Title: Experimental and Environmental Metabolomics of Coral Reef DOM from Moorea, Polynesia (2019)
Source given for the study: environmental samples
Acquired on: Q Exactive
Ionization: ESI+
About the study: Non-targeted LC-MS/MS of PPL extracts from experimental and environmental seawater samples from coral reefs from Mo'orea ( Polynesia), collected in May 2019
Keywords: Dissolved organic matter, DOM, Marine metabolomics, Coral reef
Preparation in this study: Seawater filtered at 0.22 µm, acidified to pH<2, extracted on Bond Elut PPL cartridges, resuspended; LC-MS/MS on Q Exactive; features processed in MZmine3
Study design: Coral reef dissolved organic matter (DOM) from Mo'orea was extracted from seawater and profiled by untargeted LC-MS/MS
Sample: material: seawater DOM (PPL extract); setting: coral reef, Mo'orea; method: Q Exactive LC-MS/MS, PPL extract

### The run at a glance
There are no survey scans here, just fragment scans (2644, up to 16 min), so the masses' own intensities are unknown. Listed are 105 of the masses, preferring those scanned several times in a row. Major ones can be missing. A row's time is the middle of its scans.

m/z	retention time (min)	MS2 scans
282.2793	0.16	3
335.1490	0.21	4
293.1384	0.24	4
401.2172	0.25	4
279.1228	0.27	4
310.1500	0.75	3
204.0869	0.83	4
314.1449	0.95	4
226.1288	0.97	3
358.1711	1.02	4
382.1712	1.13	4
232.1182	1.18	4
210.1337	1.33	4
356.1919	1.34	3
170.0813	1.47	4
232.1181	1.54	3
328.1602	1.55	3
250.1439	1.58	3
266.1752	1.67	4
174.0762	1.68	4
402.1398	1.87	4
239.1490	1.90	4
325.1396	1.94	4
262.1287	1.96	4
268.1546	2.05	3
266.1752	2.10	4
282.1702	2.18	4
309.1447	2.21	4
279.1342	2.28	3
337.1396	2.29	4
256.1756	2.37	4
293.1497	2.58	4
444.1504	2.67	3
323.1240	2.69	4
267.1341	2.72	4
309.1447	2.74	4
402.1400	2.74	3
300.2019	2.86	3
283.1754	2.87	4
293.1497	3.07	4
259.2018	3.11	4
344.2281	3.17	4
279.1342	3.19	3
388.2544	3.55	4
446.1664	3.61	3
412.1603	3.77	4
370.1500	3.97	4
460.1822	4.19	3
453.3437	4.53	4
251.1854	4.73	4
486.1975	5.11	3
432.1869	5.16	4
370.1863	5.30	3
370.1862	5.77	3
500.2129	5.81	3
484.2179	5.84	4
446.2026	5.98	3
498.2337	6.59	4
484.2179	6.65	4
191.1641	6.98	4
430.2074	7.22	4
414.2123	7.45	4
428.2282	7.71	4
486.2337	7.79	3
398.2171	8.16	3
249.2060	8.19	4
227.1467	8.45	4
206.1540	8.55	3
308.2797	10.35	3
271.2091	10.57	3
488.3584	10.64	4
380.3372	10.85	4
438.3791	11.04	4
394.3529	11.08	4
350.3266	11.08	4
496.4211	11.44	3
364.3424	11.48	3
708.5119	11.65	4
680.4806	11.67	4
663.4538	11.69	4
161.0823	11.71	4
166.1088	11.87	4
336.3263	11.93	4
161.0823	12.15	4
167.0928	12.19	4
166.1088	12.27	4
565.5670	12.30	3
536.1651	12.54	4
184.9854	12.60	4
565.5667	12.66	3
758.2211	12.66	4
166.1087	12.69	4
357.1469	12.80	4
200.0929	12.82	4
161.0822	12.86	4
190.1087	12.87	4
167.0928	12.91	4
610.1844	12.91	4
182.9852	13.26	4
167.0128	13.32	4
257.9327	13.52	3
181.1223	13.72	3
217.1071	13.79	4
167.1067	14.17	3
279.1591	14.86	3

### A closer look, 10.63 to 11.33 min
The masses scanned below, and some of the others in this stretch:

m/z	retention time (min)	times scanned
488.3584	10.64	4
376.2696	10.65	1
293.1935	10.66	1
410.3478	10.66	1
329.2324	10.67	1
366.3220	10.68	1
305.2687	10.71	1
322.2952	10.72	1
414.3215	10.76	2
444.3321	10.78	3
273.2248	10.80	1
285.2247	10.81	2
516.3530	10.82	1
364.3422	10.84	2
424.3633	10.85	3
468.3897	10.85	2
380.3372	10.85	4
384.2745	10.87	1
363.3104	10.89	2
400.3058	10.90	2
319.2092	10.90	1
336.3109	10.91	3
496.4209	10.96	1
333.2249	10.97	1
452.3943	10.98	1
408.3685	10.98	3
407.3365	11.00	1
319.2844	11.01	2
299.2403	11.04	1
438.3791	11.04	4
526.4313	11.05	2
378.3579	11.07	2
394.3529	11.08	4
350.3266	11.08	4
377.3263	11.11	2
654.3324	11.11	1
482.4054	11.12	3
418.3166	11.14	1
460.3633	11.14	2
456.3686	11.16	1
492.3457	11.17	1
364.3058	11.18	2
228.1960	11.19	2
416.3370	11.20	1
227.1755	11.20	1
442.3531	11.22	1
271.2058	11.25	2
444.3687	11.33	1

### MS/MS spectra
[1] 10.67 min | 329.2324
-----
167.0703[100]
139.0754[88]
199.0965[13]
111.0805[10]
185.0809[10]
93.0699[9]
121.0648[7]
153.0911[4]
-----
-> Likely formula C18H32O5 ([M+H]+, ion C18H33O5+).
Annotated peaks: 93.0699: C7H9+; 111.0805: C7H11O+; 121.0648: C8H9O+; 139.0754: C8H11O2+ (loss of C10H22O3); 153.0911: C9H13O2+ (loss of C9H20O3); 167.0703: C9H11O3+; 185.0809: C9H13O4+ (loss of C9H20O); 199.0965: C10H15O4+ (loss of C8H18O)

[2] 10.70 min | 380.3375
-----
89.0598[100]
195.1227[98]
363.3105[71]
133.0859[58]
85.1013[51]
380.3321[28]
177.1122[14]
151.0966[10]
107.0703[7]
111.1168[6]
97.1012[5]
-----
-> Likely 3,6,9,12-Tetraoxatetracosan-1-ol, CCCCCCCCCCCCOCCOCCOCCOCCO or a close isomer (C20H42O5, [M+NH4]+).
Annotated peaks: 85.1013: C6H13+; 97.1012: C7H13+; 107.0703: C4H11O3+; 111.1168: C8H15+; 151.0966: C6H15O4+; 195.1227: C8H19O5+ (loss of C12H27N); 363.3105: C20H43O5+ (loss of NH3)

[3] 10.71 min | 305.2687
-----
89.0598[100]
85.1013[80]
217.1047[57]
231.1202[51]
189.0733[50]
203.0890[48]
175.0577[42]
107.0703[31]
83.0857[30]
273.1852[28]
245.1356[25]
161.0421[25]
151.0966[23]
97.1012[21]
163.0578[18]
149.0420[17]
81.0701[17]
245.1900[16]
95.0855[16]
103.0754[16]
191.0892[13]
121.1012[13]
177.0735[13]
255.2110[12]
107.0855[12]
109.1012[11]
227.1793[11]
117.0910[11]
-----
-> Likely formula C17H36O4 ([M+H]+, ion C17H37O4+).

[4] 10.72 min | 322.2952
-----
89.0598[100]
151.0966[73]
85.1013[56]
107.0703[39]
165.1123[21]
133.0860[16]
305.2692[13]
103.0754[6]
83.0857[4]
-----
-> Elutes with scan 3, and together they fit one molecule, C17H36O4, as [M+H]+ there and [M+NH4]+ here. [M+NH4]+ of C17H36O4; a weak lead is 2-[2-(2-undecoxyethoxy)ethoxy]ethanol, CCCCCCCCCCCOCCOCCOCCO or something close to it. Likely class: Organooxygen compounds.
Annotated peaks: 83.0857: C6H11+; 85.1013: C6H13+; 103.0754: C5H11O2+; 107.0703: C4H11O3+; 151.0966: C6H15O4+ (loss of C11H25N); 165.1123: C7H17O4+ (loss of C10H23N); 305.2692: C17H37O4+ (loss of NH3)

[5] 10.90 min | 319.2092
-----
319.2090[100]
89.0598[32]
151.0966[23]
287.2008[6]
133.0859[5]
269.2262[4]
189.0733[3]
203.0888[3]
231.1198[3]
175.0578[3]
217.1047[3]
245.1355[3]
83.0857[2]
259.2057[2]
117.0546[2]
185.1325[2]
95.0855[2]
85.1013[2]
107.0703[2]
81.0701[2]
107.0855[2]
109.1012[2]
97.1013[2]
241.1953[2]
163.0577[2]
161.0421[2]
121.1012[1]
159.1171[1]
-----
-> By mass alone: 151.0966 C6H15O4+, 117.0546 C5H9O3+, 109.1012 C8H13+, 107.0855 C8H11+, 107.0703 C4H11O3+, 97.1013 C7H13+, 95.0855 C7H11+, 89.0598 C4H9O2+, 85.1013 C6H13+, 83.0857 C6H11+, 81.0701 C6H9+.

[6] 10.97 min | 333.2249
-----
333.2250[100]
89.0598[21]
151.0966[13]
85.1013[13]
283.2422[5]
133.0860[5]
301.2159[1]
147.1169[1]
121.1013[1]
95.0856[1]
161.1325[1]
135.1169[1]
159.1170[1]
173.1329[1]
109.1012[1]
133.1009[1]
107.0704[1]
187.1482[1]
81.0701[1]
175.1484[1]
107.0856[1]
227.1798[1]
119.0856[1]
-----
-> By mass alone: 173.1329 C13H17+, 161.1325 C12H17+, 159.1170 C12H15+, 151.0966 C6H15O4+, 147.1169 C11H15+, 135.1169 C10H15+, 133.1009 C10H13+, 133.0860 C6H13O3+, 121.1013 C9H13+, 109.1012 C8H13+, 107.0704 C4H11O3+, 95.0856 C7H11+, 89.0598 C4H9O2+, 85.1013 C6H13+.

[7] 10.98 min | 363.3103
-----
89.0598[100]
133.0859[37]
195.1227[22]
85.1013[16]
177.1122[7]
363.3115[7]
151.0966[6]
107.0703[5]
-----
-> This mass peaks at the same time as that of scan 2, and the two masses fit one molecule, C20H42O5, as [M+NH4]+ there and [M+H]+ here. The ion is then C20H43O5+.
Annotated peaks: 85.1013: C6H13+; 107.0703: C4H11O3+; 151.0966: C6H15O4+; 195.1227: C8H19O5+ (loss of C12H24); 363.3115: precursor

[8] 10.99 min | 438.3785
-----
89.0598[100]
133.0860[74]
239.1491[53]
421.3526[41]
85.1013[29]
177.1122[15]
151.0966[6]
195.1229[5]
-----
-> Likely formula C23H48O6 ([M+NH4]+, ion C23H52NO6+). Likely class: Organooxygen compounds.
Annotated peaks: 85.1013: C6H13+; 151.0966: C6H15O4+; 195.1229: C8H19O5+; 239.1491: C10H23O6+ (loss of C13H29N); 421.3526: C23H49O6+ (loss of NH3)

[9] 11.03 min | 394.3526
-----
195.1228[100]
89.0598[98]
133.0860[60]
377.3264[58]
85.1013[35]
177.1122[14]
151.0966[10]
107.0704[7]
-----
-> Likely formula C21H44O5 ([M+NH4]+, ion C21H48NO5+). Likely class: Organooxygen compounds.
Annotated peaks: 85.1013: C6H13+; 107.0704: C4H11O3+; 151.0966: C6H15O4+; 195.1228: C8H19O5+ (loss of C13H29N); 377.3264: C21H45O5+ (loss of NH3)
Structure candidates for C21H44O5 [M+NH4]+, most likely first: 2-[2-[2-(2-tridecoxyethoxy)ethoxy]ethoxy]ethanol, CCCCCCCCCCCCCOCCOCCOCCOCCO: 13%; 2-[2-[2-(2-tridecan-7-yloxyethoxy)ethoxy]ethoxy]ethanol, CCCCCCC(CCCCCC)OCCOCCOCCOCCO: 6%; CCCCCCCCCCCC(C)OCCOCCOCCOCCO (in silico): 4%; not listed: 77%

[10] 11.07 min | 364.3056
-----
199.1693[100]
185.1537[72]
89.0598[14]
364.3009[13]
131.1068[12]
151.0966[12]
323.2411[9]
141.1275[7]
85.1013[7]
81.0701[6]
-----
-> Likely formula C19H38O5 ([M+NH4]+, ion C19H42NO5+). Likely class: Fatty Acyls.
Annotated peaks: 81.0701: C6H9+; 85.1013: C6H13+; 131.1068: C7H15O2+; 141.1275: C9H17O+; 151.0966: C6H15O4+; 185.1537: C11H21O2+; 199.1693: C12H23O2+

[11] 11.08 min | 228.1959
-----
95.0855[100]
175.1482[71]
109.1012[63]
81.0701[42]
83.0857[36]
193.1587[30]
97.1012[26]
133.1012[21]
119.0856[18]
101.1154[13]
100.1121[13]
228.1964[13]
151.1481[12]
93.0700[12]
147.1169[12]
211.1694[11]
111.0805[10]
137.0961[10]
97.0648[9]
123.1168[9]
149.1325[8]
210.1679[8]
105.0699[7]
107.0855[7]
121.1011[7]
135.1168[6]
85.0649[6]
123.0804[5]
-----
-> The ion is C13H26NO2+. Likely class: Fatty Acyls.
Annotated peaks: 81.0701: C6H9+ (loss of C7H17NO2); 83.0857: C6H11+ (loss of C7H15NO2); 85.0649: C5H9O+ (loss of C8H17NO); 93.0700: C7H9+; 95.0855: C7H11+ (loss of C6H15NO2); 97.0648: C6H9O+ (loss of C7H17NO); 97.1012: C7H13+ (loss of C6H13NO2); 100.1121: C6H14N+ (loss of C7H12O2); 105.0699: C8H9+; 107.0855: C8H11+; 109.1012: C8H13+ (loss of C5H13NO2); 111.0805: C7H11O+ (loss of C6H15NO); 119.0856: C9H11+; 121.1011: C9H13+; 123.0804: C8H11O+; 123.1168: C9H15+ (loss of C4H11NO2); 133.1012: C10H13+; 135.1168: C10H15+; 147.1169: C11H15+; 149.1325: C11H17+; 151.1481: C11H19+ (loss of C2H7NO2); 175.1482: C13H19+ (loss of 2 H2O + NH3); 193.1587: C13H21O+ (loss of H2O + NH3); 211.1694: C13H23O2+ (loss of NH3); 228.1964: precursor

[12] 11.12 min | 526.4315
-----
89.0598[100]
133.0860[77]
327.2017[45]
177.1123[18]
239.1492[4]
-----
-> Likely formula C27H56O8 ([M+NH4]+, ion C27H60NO8+).
Annotated peaks: 239.1492: C10H23O6+; 327.2017: C14H31O8+ (loss of C13H29N)
Structure candidates for C27H56O8 [M+NH4]+, most likely first: CCCCCCCCCCCCCOCCOCCOCCOCCOCCOCCOCCO: 19%; CCCCCCCCCCCC(C)OCCOCCOCCOCCOCCOCCOCCO (in silico): 10%; not listed: 71%

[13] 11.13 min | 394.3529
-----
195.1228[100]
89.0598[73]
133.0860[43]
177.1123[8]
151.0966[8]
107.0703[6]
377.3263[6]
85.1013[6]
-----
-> Likely formula C21H44O5 ([M+NH4]+, ion C21H48NO5+).
Annotated peaks: 85.1013: C6H13+; 107.0703: C4H11O3+; 151.0966: C6H15O4+; 195.1228: C8H19O5+ (loss of C13H29N); 377.3263: C21H45O5+ (loss of NH3)
Structure candidates for C21H44O5 [M+NH4]+, most likely first: 2-[2-[2-(2-tridecoxyethoxy)ethoxy]ethoxy]ethanol, CCCCCCCCCCCCCOCCOCCOCCOCCO: 13%; 2-[2-[2-(2-tridecan-7-yloxyethoxy)ethoxy]ethoxy]ethanol, CCCCCCC(CCCCCC)OCCOCCOCCOCCO: 6%; CCCCCCCCCCCC(C)OCCOCCOCCOCCO (in silico): 4%; not listed: 77%

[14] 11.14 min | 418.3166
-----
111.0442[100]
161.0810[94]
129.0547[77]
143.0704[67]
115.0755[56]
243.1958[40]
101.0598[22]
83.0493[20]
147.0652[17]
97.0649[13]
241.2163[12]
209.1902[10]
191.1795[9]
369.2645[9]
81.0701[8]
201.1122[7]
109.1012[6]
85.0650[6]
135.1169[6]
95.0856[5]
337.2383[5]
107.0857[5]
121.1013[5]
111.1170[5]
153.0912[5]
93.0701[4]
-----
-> Likely formula C22H40O6 ([M+NH4]+, ion C22H44NO6+). Likely class: Fatty Acyls.
Annotated peaks: 81.0701: C6H9+; 83.0493: C5H7O+; 85.0650: C5H9O+; 93.0701: C7H9+; 95.0856: C7H11+; 97.0649: C6H9O+; 101.0598: C5H9O2+; 107.0857: C8H11+; 109.1012: C8H13+; 111.0442: C6H7O2+; 111.1170: C8H15+; 115.0755: C6H11O2+; 121.1013: C9H13+; 129.0547: C6H9O3+; 135.1169: C10H15+; 143.0704: C7H11O3+; 147.0652: C6H11O4+; 153.0912: C9H13O2+; 161.0810: C7H13O4+; 191.1795: C14H23+; 201.1122: C10H17O4+; 209.1902: C14H25O+; 241.2163: C15H29O2+ (loss of C7H15NO4); 243.1958: C14H27O3+ (loss of C8H17NO3); 337.2383: C20H33O4+; 369.2645: C21H37O5+

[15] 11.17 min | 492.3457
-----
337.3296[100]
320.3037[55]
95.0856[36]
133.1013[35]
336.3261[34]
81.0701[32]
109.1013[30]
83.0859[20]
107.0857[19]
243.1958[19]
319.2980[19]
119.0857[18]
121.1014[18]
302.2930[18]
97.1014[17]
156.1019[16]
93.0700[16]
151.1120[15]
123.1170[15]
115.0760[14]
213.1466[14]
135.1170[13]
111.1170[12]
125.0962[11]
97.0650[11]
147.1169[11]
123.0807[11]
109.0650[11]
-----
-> By mass alone: 156.1019 C8H14NO2+, 151.1120 C10H15O+, 147.1169 C11H15+, 135.1170 C10H15+, 133.1013 C10H13+, 125.0962 C8H13O+, 123.1170 C9H15+, 123.0807 C8H11O+, 121.1014 C9H13+, 119.0857 C9H11+, 111.1170 C8H15+, 109.1013 C8H13+, 109.0650 C7H9O+, 107.0857 C8H11+, 97.1014 C7H13+, 97.0650 C6H9O+, 95.0856 C7H11+, 93.0700 C7H9+, 83.0859 C6H11+, 81.0701 C6H9+.

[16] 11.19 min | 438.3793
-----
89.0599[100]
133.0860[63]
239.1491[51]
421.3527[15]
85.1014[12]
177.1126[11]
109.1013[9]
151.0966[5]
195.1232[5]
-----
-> Likely formula C23H48O6 ([M+NH4]+, ion C23H52NO6+). Likely class: Organooxygen compounds.
Annotated peaks: 85.1014: C6H13+; 109.1013: C8H13+; 151.0966: C6H15O4+; 195.1232: C8H19O5+; 239.1491: C10H23O6+ (loss of C13H29N); 421.3527: C23H49O6+ (loss of NH3)

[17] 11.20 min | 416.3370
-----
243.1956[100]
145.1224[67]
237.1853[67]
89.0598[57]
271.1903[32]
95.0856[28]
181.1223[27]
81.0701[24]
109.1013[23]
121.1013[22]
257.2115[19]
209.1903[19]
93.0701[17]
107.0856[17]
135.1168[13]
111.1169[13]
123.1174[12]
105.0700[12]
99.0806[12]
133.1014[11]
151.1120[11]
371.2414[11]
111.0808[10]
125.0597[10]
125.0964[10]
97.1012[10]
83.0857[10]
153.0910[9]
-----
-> Best ion formula, uncertain: C23H46NO5+.
Annotated peaks: 81.0701: C6H9+; 83.0857: C6H11+; 93.0701: C7H9+; 95.0856: C7H11+; 97.1012: C7H13+; 99.0806: C6H11O+; 105.0700: C8H9+; 107.0856: C8H11+; 109.1013: C8H13+; 111.0808: C7H11O+; 111.1169: C8H15+; 121.1013: C9H13+; 123.1174: C9H15+; 125.0597: C7H9O2+; 125.0964: C8H13O+; 133.1014: C10H13+; 135.1168: C10H15+; 145.1224: C8H17O2+; 151.1120: C10H15O+; 153.0910: C9H13O2+; 181.1223: C11H17O2+; 209.1903: C14H25O+; 243.1956: C14H27O3+ (loss of C9H19NO2); 257.2115: C15H29O3+ (loss of C8H17NO2); 271.1903: C15H27O4+ (loss of C8H19NO)

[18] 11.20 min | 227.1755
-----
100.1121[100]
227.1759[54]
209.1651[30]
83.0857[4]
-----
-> The ion is C12H23N2O2+.
Annotated peaks: 83.0857: C6H11+ (loss of C6H12N2O2); 100.1121: C6H14N+ (loss of C6H9NO2); 209.1651: C12H21N2O+ (loss of H2O); 227.1759: precursor

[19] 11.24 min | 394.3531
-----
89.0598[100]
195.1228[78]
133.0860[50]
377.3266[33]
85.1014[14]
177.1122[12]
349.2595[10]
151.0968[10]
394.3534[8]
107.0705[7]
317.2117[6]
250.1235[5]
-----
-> Likely formula C21H44O5 ([M+NH4]+, ion C21H48NO5+).
Annotated peaks: 85.1014: C6H13+; 107.0705: C4H11O3+; 151.0968: C6H15O4+; 195.1228: C8H19O5+ (loss of C13H29N); 377.3266: C21H45O5+ (loss of NH3); 394.3534: precursor
Structure candidates for C21H44O5 [M+NH4]+, most likely first: 2-[2-[2-(2-tridecoxyethoxy)ethoxy]ethoxy]ethanol, CCCCCCCCCCCCCOCCOCCOCCOCCO: 13%; 2-[2-[2-(2-tridecan-7-yloxyethoxy)ethoxy]ethoxy]ethanol, CCCCCCC(CCCCCC)OCCOCCOCCOCCO: 6%; CCCCCCCCCCCC(C)OCCOCCOCCOCCO (in silico): 4%; not listed: 77%

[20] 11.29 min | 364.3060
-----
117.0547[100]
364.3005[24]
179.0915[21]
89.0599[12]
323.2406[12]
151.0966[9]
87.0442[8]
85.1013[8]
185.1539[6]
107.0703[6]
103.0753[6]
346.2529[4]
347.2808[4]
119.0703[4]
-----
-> Best ion formula, uncertain: C19H42NO5+.
Annotated peaks: 85.1013: C6H13+; 87.0442: C4H7O2+; 103.0753: C5H11O2+; 107.0703: C4H11O3+; 117.0547: C5H9O3+; 119.0703: C5H11O3+; 151.0966: C6H15O4+; 179.0915: C7H15O5+ (loss of C12H27N); 185.1539: C11H21O2+
Structure candidates for C19H38O5 [M+NH4]+, most likely first: methyl 2-[2-(2-dodecoxyethoxy)ethoxy]acetate, CCCCCCCCCCCCOCCOCCOCC(=O)OC: 37%; not listed: 63%

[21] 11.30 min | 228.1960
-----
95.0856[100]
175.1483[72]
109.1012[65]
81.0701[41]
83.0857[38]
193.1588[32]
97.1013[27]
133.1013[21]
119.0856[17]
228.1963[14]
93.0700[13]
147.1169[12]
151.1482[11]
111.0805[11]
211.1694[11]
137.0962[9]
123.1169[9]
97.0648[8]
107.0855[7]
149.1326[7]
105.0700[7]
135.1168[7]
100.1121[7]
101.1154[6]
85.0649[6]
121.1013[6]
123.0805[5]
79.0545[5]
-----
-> The ion is C13H26NO2+. Likely class: Fatty Acyls.
Annotated peaks: 79.0545: C6H7+; 81.0701: C6H9+ (loss of C7H17NO2); 83.0857: C6H11+ (loss of C7H15NO2); 85.0649: C5H9O+ (loss of C8H17NO); 93.0700: C7H9+; 95.0856: C7H11+ (loss of C6H15NO2); 97.0648: C6H9O+ (loss of C7H17NO); 97.1013: C7H13+ (loss of C6H13NO2); 100.1121: C6H14N+ (loss of C7H12O2); 105.0700: C8H9+; 107.0855: C8H11+; 109.1012: C8H13+ (loss of C5H13NO2); 111.0805: C7H11O+ (loss of C6H15NO); 119.0856: C9H11+; 121.1013: C9H13+; 123.0805: C8H11O+; 123.1169: C9H15+ (loss of C4H11NO2); 133.1013: C10H13+; 135.1168: C10H15+; 147.1169: C11H15+; 149.1326: C11H17+; 151.1482: C11H19+ (loss of C2H7NO2); 175.1483: C13H19+ (loss of 2 H2O + NH3); 193.1588: C13H21O+ (loss of H2O + NH3); 211.1694: C13H23O2+ (loss of NH3); 228.1963: precursor

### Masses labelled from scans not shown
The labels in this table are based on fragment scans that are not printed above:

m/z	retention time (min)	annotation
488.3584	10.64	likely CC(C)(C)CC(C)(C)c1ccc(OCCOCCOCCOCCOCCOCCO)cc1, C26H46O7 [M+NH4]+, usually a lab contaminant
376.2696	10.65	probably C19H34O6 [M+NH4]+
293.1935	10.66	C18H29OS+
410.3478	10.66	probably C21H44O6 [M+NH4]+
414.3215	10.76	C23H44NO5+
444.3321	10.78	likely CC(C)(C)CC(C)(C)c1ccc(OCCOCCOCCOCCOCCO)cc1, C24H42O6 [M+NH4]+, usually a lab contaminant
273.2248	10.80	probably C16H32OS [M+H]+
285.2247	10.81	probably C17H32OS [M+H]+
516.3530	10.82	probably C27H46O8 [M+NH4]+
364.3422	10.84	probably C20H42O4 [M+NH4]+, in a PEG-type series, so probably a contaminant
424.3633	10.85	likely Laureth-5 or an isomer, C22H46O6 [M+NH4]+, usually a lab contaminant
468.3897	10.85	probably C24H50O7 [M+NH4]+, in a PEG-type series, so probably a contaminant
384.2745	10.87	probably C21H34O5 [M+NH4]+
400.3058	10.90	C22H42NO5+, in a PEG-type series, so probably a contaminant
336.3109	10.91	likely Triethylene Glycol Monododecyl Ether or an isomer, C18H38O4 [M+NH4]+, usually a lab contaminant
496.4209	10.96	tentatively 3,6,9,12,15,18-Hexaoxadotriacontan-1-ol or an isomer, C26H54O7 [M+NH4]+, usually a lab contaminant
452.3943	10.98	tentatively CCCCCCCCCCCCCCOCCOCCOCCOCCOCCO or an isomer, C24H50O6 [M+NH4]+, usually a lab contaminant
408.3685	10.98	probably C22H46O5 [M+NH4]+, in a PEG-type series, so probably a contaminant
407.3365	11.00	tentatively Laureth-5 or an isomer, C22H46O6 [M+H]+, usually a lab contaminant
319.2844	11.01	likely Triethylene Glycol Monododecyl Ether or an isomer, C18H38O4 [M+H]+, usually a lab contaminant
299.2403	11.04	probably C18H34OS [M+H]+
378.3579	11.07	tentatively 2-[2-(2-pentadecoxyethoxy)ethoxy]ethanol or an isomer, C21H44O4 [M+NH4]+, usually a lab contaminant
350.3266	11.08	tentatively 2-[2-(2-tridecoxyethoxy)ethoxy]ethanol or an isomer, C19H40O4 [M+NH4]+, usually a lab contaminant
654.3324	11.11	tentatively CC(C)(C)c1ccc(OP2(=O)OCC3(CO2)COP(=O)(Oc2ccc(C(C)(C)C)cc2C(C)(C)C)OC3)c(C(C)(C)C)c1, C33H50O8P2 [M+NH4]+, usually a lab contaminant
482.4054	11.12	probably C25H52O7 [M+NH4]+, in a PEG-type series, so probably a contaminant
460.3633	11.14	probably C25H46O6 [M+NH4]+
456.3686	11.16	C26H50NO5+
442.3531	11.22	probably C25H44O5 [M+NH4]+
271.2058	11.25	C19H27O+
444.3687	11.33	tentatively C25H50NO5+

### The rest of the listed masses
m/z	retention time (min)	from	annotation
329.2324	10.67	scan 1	probably C18H32O5 [M+H]+
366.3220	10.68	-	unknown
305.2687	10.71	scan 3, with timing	probably [M+H]+ of the molecule that gives 322.2952 (tentatively 2-[2-(2-undecoxyethoxy)ethoxy]ethanol or an isomer), usually a lab contaminant
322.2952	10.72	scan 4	tentatively 2-[2-(2-undecoxyethoxy)ethoxy]ethanol or an isomer, C17H36O4 [M+NH4]+, usually a lab contaminant
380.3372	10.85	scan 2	likely 3,6,9,12-Tetraoxatetracosan-1-ol or an isomer, C20H42O5 [M+NH4]+, usually a lab contaminant
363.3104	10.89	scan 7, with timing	probably [M+H]+ of the molecule that gives 380.3372 (likely 3,6,9,12-Tetraoxatetracosan-1-ol or an isomer), usually a lab contaminant
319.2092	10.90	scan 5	unknown
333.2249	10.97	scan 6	unknown
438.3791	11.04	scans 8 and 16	probably C23H48O6 [M+NH4]+, in a PEG-type series, so probably a contaminant
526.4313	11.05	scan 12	probably C27H56O8 [M+NH4]+, in a PEG-type series, so probably a contaminant
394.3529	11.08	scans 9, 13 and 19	probably C21H44O5 [M+NH4]+, in a PEG-type series, so probably a contaminant
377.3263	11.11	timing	probably [M+H]+ of the molecule that gives 394.3529 (C21H44O5), in a PEG-type series, so probably a contaminant
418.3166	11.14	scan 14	probably C22H40O6 [M+NH4]+
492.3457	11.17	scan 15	unknown
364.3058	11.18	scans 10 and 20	probably C19H38O5 [M+NH4]+
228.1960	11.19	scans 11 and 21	C13H26NO2+
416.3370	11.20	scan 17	tentatively C23H46NO5+
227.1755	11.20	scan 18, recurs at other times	C12H23N2O2+ (perhaps background, or a peak's tail)

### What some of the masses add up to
- At 10.72 min, 2 masses probably come from one molecule, tentatively 2-[2-(2-undecoxyethoxy)ethoxy]ethanol or an isomer (C17H36O4), usually a lab contaminant: 322.2952 [M+NH4]+ and 305.2687 [M+H]+.
- At 10.85 min, 2 masses probably come from one molecule, likely 3,6,9,12-Tetraoxatetracosan-1-ol or an isomer (C20H42O5), usually a lab contaminant: 380.3372 [M+NH4]+ and 363.3104 [M+H]+.
- At 11.08 min, 2 masses probably come from one molecule, C21H44O5, in a PEG-type series, so probably a contaminant: 394.3529 [M+NH4]+ and 377.3263 [M+H]+.